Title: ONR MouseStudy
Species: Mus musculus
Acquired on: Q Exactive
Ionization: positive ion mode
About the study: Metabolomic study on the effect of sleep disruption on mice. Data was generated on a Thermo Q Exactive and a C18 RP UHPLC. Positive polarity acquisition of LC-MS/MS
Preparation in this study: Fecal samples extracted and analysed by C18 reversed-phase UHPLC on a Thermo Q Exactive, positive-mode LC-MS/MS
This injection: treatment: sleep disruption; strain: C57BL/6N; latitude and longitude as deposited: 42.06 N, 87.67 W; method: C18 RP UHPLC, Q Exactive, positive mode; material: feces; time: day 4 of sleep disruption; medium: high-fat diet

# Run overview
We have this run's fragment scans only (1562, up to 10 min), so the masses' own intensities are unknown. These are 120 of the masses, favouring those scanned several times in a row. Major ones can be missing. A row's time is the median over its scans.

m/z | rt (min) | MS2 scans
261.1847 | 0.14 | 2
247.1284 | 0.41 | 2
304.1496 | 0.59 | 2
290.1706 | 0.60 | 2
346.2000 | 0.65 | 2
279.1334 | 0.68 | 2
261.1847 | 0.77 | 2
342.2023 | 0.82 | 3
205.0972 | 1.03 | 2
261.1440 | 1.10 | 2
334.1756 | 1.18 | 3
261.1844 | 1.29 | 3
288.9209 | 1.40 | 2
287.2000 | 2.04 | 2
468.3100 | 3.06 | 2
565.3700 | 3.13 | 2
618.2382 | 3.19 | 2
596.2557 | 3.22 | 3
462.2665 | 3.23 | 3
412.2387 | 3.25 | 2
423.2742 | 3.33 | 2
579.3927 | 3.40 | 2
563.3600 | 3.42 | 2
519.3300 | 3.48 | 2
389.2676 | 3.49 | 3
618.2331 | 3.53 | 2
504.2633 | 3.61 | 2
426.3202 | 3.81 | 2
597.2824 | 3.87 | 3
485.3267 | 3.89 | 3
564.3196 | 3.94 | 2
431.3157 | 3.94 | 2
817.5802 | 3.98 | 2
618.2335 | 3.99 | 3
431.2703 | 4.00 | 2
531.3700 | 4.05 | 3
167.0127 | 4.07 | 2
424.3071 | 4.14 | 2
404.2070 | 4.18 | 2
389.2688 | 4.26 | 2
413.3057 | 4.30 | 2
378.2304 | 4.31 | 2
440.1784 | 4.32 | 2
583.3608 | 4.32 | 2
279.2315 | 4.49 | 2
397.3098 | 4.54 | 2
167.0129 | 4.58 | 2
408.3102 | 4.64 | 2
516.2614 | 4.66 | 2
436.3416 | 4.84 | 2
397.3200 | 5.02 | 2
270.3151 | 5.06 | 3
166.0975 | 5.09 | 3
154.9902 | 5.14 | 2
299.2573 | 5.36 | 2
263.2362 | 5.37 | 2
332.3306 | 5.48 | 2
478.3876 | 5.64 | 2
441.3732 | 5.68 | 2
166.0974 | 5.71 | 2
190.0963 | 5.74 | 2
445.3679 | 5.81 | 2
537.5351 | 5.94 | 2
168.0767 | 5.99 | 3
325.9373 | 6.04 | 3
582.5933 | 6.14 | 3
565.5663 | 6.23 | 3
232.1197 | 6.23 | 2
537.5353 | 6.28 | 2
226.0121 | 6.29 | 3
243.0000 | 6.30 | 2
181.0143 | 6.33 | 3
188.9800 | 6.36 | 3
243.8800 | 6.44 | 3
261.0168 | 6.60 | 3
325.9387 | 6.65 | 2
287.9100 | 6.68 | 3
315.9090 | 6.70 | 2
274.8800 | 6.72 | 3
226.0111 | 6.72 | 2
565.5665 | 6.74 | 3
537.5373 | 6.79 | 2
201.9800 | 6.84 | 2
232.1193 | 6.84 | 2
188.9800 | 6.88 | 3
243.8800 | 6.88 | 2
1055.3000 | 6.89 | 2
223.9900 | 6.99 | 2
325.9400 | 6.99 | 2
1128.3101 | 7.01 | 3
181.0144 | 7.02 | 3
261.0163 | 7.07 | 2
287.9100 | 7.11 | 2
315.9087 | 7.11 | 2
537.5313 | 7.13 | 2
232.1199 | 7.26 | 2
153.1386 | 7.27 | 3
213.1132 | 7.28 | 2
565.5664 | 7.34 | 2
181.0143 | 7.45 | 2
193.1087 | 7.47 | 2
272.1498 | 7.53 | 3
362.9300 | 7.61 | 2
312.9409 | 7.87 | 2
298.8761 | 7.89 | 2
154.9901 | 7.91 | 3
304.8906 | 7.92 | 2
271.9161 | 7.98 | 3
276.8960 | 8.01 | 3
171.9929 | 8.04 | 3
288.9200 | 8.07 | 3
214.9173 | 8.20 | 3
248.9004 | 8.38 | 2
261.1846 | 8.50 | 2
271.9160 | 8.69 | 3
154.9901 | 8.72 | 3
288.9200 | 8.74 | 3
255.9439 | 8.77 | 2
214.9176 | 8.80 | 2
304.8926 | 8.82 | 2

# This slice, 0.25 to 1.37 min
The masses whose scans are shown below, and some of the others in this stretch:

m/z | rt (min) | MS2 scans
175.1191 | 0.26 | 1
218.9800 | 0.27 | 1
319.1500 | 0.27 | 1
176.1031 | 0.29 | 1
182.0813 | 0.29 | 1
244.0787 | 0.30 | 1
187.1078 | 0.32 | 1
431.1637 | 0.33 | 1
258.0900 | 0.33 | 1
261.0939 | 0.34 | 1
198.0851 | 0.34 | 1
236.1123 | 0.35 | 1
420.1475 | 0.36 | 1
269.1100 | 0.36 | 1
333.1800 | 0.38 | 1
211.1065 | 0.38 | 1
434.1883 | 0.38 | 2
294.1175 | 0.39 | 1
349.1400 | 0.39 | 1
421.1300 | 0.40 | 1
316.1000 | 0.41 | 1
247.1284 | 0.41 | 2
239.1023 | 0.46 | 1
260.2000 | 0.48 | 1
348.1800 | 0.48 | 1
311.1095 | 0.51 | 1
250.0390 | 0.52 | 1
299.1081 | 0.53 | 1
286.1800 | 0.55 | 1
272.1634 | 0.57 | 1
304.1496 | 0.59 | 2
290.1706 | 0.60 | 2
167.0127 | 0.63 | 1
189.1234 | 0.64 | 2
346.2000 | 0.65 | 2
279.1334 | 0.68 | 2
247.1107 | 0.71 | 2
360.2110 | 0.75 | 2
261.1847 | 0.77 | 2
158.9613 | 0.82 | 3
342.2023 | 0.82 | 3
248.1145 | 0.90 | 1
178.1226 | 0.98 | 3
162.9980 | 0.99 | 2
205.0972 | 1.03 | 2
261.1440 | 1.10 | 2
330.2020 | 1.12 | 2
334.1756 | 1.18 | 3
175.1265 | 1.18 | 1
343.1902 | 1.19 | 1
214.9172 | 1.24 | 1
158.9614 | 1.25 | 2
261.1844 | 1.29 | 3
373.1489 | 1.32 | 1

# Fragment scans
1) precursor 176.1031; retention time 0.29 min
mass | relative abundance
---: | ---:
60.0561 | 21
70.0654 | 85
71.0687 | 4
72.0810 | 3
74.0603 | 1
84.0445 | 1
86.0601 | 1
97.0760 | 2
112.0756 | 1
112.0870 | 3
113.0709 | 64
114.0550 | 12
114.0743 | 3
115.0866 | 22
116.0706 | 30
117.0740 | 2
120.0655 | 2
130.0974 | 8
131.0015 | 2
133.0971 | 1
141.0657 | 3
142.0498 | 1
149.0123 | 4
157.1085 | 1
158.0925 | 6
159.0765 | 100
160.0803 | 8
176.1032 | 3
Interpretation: [M+H]+, C6H13N3O3, NC(=O)NCCCC(N)C(=O)O, Citrulline [level 2] No standard was run, so an isomer is possible. (Carboxylic acids and derivatives).
Peak formulas, by exact mass: 176.1032 C6H14N3O3+ precursor | 159.0765 C6H11N2O3+ (loss of NH3) | 141.0657 C6H9N2O2+ (loss of H2O + NH3) | 133.0971 C5H13N2O2+ (loss of HNCO) | 130.0974 C5H12N3O+ (loss of CH2O2) | 116.0706 C5H10NO2+ from *CCCC(N)C(=O)O | 115.0866 C5H11N2O+ (loss of CH3NO2) | 114.0550 C5H8NO2+ (loss of CH6N2O) | 113.0709 C5H9N2O+ (loss of CH5NO2) | 97.0760 C5H9N2+ (loss of CH5NO3) | 86.0601 C4H8NO+ (loss of C2H6N2O2) | 70.0654 C4H8N+

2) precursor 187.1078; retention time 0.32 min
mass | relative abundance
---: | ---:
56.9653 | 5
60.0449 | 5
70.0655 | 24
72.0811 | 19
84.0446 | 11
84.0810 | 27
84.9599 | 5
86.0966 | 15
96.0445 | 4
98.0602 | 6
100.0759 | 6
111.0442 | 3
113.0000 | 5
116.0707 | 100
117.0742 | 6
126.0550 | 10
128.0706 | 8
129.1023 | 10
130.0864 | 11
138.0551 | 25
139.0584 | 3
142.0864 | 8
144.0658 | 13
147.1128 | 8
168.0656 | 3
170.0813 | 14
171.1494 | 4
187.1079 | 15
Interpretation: Composition C8H15N2O3+; not identified further. Class: Carboxylic acids and derivatives.
Peak formulas, by exact mass: 187.1079 C8H15N2O3+ precursor | 170.0813 C8H12NO3+ (loss of NH3) | 144.0658 C6H10NO3+ (loss of C2H5N) | 142.0864 C7H12NO2+ (loss of CH3NO) | 138.0551 C7H8NO2+ | 130.0864 C6H12NO2+ (loss of C2H3NO) | 129.1023 C6H13N2O+ (loss of C2H2O2) | 128.0706 C6H10NO2+ (loss of C2H5NO) | 126.0550 C6H8NO2+ (loss of C2H7NO) | 116.0707 C5H10NO2+ (loss of C3H5NO) | 100.0759 C5H10NO+ (loss of C3H5NO2) | 98.0602 C5H8NO+ (loss of C3H7NO2) | 86.0966 C5H12N+ | 84.0810 C5H10N+ | 84.0446 C4H6NO+ | 72.0811 C4H10N+ | 70.0655 C4H8N+ | 60.0449 C2H6NO+

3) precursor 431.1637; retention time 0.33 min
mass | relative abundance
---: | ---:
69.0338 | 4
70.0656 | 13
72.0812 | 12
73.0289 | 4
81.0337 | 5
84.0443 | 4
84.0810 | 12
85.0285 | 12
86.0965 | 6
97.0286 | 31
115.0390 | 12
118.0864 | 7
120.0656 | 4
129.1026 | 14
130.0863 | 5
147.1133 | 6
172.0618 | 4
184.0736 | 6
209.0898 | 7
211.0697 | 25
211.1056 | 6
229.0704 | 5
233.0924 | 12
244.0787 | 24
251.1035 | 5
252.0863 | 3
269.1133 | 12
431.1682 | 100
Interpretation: Neutral losses: C6H10O5 to 269.1133. Fragments with one fitting formula: 120.0656 C4H10NO3+, 118.0864 C5H12NO2+, 115.0390 C5H7O3+, 86.0965 C5H12N+, 85.0285 C4H5O2+, 84.0810 C5H10N+, 84.0443 C4H6NO+, 73.0289 C3H5O2+, 72.0812 C4H10N+, 70.0656 C4H8N+.

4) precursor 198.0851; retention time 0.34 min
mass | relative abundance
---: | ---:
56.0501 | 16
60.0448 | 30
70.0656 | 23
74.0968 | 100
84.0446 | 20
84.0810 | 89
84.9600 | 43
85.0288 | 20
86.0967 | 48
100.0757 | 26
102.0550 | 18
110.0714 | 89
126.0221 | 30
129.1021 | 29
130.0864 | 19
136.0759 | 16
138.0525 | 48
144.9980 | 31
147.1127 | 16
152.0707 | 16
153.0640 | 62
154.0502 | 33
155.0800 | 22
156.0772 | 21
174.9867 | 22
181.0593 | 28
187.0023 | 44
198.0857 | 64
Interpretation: Elutes with scan 1, and the two masses fit one molecule, C6H13N3O3, as [M+H]+ there and [M+Na]+ here. From this scan alone: Candidate ion formulas, none certain: C6H13N3NaO3+ 0.19. Neutral losses: NH3 to 181.0593, HNCO to 155.0800, CH3NO to 153.0640. Fragments with one fitting formula: 102.0550 C4H8NO2+, 85.0288 C4H5O2+, 84.0446 C4H6NO+, 74.0968 C4H12N+, 70.0656 C4H8N+, 60.0448 C2H6NO+, 56.0501 C3H6N+.

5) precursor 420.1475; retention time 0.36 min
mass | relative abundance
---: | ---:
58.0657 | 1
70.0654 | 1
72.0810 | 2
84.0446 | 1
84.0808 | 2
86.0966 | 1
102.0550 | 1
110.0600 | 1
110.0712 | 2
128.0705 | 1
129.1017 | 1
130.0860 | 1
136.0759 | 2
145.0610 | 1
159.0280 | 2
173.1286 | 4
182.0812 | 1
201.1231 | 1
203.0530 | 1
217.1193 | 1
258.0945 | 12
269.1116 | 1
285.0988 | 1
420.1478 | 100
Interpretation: Neutral losses: C6H10O5 to 258.0945. Fragments with one fitting formula: 86.0966 C5H12N+, 84.0808 C5H10N+, 84.0446 C4H6NO+, 72.0810 C4H10N+, 70.0654 C4H8N+, 58.0657 C3H8N+.

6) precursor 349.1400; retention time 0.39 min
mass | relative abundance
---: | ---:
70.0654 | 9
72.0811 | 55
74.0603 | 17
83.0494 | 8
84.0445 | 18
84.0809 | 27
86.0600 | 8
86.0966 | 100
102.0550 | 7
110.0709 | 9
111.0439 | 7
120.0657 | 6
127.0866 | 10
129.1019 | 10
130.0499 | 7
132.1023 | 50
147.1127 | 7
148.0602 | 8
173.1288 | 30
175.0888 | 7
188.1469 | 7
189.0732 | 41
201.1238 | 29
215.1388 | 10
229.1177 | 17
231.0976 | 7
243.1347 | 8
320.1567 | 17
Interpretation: Candidate ion formulas, none certain: C17H21N2O6+ 0.14. Fragments with one fitting formula: 147.1127 C6H15N2O2+, 132.1023 C6H14NO2+, 130.0499 C5H8NO3+, 120.0657 C4H10NO3+, 110.0709 C5H8N3+, 102.0550 C4H8NO2+, 86.0966 C5H12N+, 86.0600 C4H8NO+, 84.0809 C5H10N+, 84.0445 C4H6NO+, 74.0603 C3H8NO+, 72.0811 C4H10N+, 70.0654 C4H8N+.

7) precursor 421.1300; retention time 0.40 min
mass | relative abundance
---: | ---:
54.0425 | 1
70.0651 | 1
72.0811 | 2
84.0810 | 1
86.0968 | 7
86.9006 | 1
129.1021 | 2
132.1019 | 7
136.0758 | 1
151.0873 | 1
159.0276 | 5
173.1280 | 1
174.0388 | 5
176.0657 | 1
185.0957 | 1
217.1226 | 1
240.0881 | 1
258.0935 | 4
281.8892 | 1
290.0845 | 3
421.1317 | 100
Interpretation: Fragments with one fitting formula: 86.0968 C5H12N+, 84.0810 C5H10N+, 72.0811 C4H10N+, 70.0651 C4H8N+.

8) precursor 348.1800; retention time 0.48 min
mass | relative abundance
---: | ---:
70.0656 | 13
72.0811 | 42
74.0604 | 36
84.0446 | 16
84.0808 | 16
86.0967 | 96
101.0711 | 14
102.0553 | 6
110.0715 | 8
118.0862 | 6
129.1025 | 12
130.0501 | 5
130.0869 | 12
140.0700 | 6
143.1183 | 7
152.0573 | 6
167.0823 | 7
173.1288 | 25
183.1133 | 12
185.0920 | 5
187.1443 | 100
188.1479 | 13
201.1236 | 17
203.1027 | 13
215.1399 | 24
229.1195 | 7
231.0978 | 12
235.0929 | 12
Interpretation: Fragments with one fitting formula: 143.1183 C7H15N2O+, 130.0869 C6H12NO2+, 130.0501 C5H8NO3+, 118.0862 C5H12NO2+, 102.0553 C4H8NO2+, 101.0711 C4H9N2O+, 86.0967 C5H12N+, 84.0808 C5H10N+, 84.0446 C4H6NO+, 74.0604 C3H8NO+, 72.0811 C4H10N+, 70.0656 C4H8N+.

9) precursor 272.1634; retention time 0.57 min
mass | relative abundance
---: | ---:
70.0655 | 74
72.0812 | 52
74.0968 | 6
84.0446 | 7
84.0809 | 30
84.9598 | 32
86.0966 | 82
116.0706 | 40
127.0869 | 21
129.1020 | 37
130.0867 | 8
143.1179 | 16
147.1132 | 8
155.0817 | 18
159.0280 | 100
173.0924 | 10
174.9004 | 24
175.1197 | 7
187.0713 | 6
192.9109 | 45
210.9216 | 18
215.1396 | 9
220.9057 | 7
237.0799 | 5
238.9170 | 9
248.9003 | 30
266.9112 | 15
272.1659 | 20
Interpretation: Fragments with one fitting formula: 130.0867 C6H12NO2+, 116.0706 C5H10NO2+, 86.0966 C5H12N+, 84.0809 C5H10N+, 84.0446 C4H6NO+, 74.0968 C4H12N+, 72.0812 C4H10N+, 70.0655 C4H8N+.

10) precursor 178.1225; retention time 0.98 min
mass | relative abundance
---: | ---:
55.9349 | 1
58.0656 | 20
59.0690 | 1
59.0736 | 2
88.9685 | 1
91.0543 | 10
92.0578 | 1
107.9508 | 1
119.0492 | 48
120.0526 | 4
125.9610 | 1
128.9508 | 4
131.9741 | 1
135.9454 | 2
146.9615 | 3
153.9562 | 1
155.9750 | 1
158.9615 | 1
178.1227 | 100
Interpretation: [M]+ of C11H16NO, probably trimethyl(phenacyl)azanium, C[N+](C)(C)CC(=O)c1ccccc1. This scan alone may not settle the call.
Chance of each structure for C11H16NO [M]+: 0.72 trimethyl(phenacyl)azanium, C[N+](C)(C)CC(=O)c1ccccc1 | 0.28 other
Peak formulas, by exact mass: 178.1227 C11H16NO+ precursor | 119.0492 C8H7O+ from *CC(=O)c1ccccc1 | 91.0543 C7H7+ (loss of C4H9NO) | 58.0656 C3H8N+ dimethyliminium

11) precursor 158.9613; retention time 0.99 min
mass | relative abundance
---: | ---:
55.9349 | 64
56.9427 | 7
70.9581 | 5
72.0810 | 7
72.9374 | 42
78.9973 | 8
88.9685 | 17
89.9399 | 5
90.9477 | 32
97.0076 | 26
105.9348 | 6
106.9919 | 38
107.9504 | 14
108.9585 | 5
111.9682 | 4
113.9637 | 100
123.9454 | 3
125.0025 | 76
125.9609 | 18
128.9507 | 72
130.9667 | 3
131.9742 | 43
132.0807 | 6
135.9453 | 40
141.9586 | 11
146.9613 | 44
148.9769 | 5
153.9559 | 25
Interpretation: Reads as salt cluster ion.

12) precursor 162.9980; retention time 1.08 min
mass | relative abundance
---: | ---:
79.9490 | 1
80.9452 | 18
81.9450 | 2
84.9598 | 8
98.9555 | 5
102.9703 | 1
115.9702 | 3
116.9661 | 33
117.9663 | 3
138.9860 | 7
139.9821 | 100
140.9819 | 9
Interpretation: Reads as inorganic or metal-containing ion.

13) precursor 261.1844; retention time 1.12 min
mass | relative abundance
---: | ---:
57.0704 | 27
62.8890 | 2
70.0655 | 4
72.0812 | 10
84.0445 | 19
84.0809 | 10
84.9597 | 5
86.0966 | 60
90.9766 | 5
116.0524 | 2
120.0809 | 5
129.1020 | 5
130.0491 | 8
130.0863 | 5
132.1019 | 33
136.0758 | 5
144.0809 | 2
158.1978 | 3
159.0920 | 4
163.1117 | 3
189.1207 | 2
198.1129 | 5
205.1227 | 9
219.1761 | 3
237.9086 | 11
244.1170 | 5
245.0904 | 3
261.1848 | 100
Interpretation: Neutral losses: C4H8 to 205.1227. Fragments with one fitting formula: 86.0966 C5H12N+, 84.0809 C5H10N+, 72.0812 C4H10N+, 70.0655 C4H8N+, 57.0704 C4H9+.

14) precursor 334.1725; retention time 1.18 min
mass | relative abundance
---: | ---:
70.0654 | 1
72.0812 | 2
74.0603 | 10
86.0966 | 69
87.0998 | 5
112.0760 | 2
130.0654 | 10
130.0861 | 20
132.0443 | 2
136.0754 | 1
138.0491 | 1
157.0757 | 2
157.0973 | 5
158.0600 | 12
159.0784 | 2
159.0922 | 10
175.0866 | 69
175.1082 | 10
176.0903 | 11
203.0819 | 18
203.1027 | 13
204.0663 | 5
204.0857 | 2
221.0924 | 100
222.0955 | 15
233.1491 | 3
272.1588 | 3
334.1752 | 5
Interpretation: Ion formula probably C15H25N3NaO4+. Another ion of the same compound would help confirm this.
Peak formulas, by exact mass: 334.1752 C15H25N3NaO4+ precursor | 203.1027 C8H15N2O4+ | 175.1082 C7H15N2O3+ | 175.0866 C10H11N2O+ | 159.0922 C10H11N2+ | 158.0600 C10H8NO+ | 157.0973 C7H13N2O2+ | 130.0861 C6H12NO2+ | 130.0654 C9H8N+ | 86.0966 C5H12N+ | 74.0603 C3H8NO+

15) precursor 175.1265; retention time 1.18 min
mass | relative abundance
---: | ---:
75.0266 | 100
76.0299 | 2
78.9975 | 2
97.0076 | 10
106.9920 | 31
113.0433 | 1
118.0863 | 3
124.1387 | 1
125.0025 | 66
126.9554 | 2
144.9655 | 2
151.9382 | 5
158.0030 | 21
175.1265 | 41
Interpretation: C8H19N2S+; most likely C8H18N2S as [M+H]+. No structure assigned.

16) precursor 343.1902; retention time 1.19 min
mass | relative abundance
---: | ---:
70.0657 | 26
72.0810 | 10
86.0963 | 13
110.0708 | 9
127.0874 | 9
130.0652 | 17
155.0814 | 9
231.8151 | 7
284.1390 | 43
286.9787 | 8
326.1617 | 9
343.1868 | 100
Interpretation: Ion formula probably C17H23N6O2+. This scan alone may not settle the call.
Chance of each structure for C17H22N6O2 [M+H]+: 0.27 NC(N)=NCCCC1NC(=O)C(Cc2c[nH]c3ccccc23)NC1=O | 0.73 other
Peak formulas, by exact mass: 343.1868 C17H23N6O2+ precursor | 326.1617 C17H20N5O2+ (loss of NH3) | 284.1390 C16H18N3O2+ (loss of CH5N3) | 155.0814 C7H11N2O2+ | 130.0652 C9H8N+ | 127.0874 C6H11N2O+ | 110.0708 C5H8N3+ | 86.0963 C5H12N+ | 72.0810 C4H10N+ | 70.0657 C4H8N+

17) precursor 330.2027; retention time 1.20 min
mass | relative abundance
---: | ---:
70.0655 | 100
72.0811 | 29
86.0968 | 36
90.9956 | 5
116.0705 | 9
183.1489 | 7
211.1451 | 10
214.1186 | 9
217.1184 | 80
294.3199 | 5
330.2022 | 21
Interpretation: Tentatively Ile-Pro-Thr, CCC(C)C(N)C(=O)N1CCCC1C(=O)NC(C(=O)O)C(C)O or a related isomer (C15H27N3O5, [M+H]+). Class: Carboxylic acids and derivatives.
Peak formulas, by exact mass: 330.2022 C15H28N3O5+ precursor | 217.1184 C9H17N2O4+ | 214.1186 C9H16N3O3+ | 211.1451 C11H19N2O2+ | 183.1489 C10H19N2O+ | 116.0705 C5H10NO2+ | 86.0968 C5H12N+ | 72.0811 C4H10N+ | 70.0655 C4H8N+

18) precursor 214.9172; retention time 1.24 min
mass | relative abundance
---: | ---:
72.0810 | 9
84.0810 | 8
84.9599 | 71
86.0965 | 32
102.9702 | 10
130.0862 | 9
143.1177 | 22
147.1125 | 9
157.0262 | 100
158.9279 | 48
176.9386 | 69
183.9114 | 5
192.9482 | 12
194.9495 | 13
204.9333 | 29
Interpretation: Reads as inorganic or metal-containing ion.

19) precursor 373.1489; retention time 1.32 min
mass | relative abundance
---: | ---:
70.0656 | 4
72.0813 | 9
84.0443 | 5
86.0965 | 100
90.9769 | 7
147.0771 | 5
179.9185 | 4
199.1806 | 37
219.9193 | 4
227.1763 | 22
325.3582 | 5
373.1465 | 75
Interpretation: Fragments with one fitting formula: 86.0965 C5H12N+, 72.0813 C4H10N+.

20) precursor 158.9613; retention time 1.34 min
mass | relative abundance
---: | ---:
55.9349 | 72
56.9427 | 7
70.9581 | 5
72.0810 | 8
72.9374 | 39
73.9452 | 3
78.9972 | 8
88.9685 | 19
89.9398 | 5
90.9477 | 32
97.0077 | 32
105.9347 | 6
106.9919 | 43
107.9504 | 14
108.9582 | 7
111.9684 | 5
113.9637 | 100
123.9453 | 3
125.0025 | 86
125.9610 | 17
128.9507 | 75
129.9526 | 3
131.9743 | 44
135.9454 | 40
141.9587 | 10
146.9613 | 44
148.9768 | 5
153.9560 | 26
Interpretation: Reads as salt cluster ion.

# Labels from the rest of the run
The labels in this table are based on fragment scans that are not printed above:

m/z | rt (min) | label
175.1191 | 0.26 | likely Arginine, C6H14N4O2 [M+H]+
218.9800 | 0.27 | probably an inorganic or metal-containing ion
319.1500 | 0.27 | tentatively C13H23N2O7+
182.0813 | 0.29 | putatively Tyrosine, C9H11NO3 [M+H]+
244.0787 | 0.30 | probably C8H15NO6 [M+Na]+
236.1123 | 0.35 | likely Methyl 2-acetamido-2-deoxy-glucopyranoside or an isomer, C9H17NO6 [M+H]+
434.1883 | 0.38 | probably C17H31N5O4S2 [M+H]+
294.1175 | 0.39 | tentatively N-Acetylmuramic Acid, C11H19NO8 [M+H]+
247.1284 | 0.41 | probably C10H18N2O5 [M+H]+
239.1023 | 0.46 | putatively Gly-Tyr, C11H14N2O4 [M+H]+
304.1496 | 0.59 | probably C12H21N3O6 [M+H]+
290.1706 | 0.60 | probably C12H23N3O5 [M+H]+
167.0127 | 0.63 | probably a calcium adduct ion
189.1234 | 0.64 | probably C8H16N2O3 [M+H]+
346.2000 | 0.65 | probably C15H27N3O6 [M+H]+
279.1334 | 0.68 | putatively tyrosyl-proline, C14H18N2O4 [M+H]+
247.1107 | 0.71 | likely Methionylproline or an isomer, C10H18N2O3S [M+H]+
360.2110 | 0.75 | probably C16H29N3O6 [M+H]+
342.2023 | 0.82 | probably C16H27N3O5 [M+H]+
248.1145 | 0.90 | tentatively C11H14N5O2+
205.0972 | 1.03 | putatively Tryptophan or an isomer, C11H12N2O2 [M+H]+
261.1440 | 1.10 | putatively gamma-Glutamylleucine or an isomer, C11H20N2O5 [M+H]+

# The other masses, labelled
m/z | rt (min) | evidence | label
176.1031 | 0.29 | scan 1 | putatively Citrulline, C6H13N3O3 [M+H]+
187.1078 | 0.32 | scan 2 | C8H15N2O3+
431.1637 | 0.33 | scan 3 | no label
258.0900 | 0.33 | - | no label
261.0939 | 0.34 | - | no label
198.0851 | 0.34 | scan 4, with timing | probably [M+Na]+ of the molecule that gives 176.1031 (putatively Citrulline)
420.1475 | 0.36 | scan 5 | no label
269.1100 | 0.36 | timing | probably [M+Na]+ of the molecule that gives 247.1284 (C10H18N2O5)
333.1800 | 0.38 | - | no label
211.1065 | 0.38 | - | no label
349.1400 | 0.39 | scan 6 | no label
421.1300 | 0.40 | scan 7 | no label
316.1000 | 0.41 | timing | probably [M+Na]+ of the molecule that gives 294.1175 (tentatively N-Acetylmuramic Acid)
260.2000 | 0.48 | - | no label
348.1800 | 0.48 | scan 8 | no label
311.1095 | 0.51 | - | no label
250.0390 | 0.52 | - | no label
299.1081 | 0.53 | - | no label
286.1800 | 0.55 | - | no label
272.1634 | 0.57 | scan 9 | no label
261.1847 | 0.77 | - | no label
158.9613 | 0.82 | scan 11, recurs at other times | probably a salt cluster ion (perhaps background, or a peak's tail)
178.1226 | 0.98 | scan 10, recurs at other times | likely trimethyl(phenacyl)azanium, C11H16NO [M]+ (perhaps background, or a peak's tail)
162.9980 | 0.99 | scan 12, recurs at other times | probably an inorganic or metal-containing ion (perhaps background, or a peak's tail)
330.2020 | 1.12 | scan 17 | tentatively Ile-Pro-Thr or an isomer, C15H27N3O5 [M+H]+
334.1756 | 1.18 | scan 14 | tentatively C15H25N3NaO4+
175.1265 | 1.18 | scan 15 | probably C8H18N2S [M+H]+
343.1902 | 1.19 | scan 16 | tentatively C17H23N6O2+
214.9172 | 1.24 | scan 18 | probably an inorganic or metal-containing ion
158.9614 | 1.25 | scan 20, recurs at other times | probably a salt cluster ion (perhaps background, or a peak's tail)
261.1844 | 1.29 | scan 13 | no label
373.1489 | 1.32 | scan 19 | no label

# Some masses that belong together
- At 0.29 min, 2 masses probably come from one molecule, putatively Citrulline (C6H13N3O3): 176.1031 [M+H]+ and 198.0851 [M+Na]+.
- At 0.39 min, 2 masses probably come from one molecule, tentatively N-Acetylmuramic Acid (C11H19NO8): 294.1175 [M+H]+ and 316.1000 [M+Na]+.
- At 0.41 min, 2 masses probably come from one molecule, C10H18N2O5: 247.1284 [M+H]+ and 269.1100 [M+Na]+.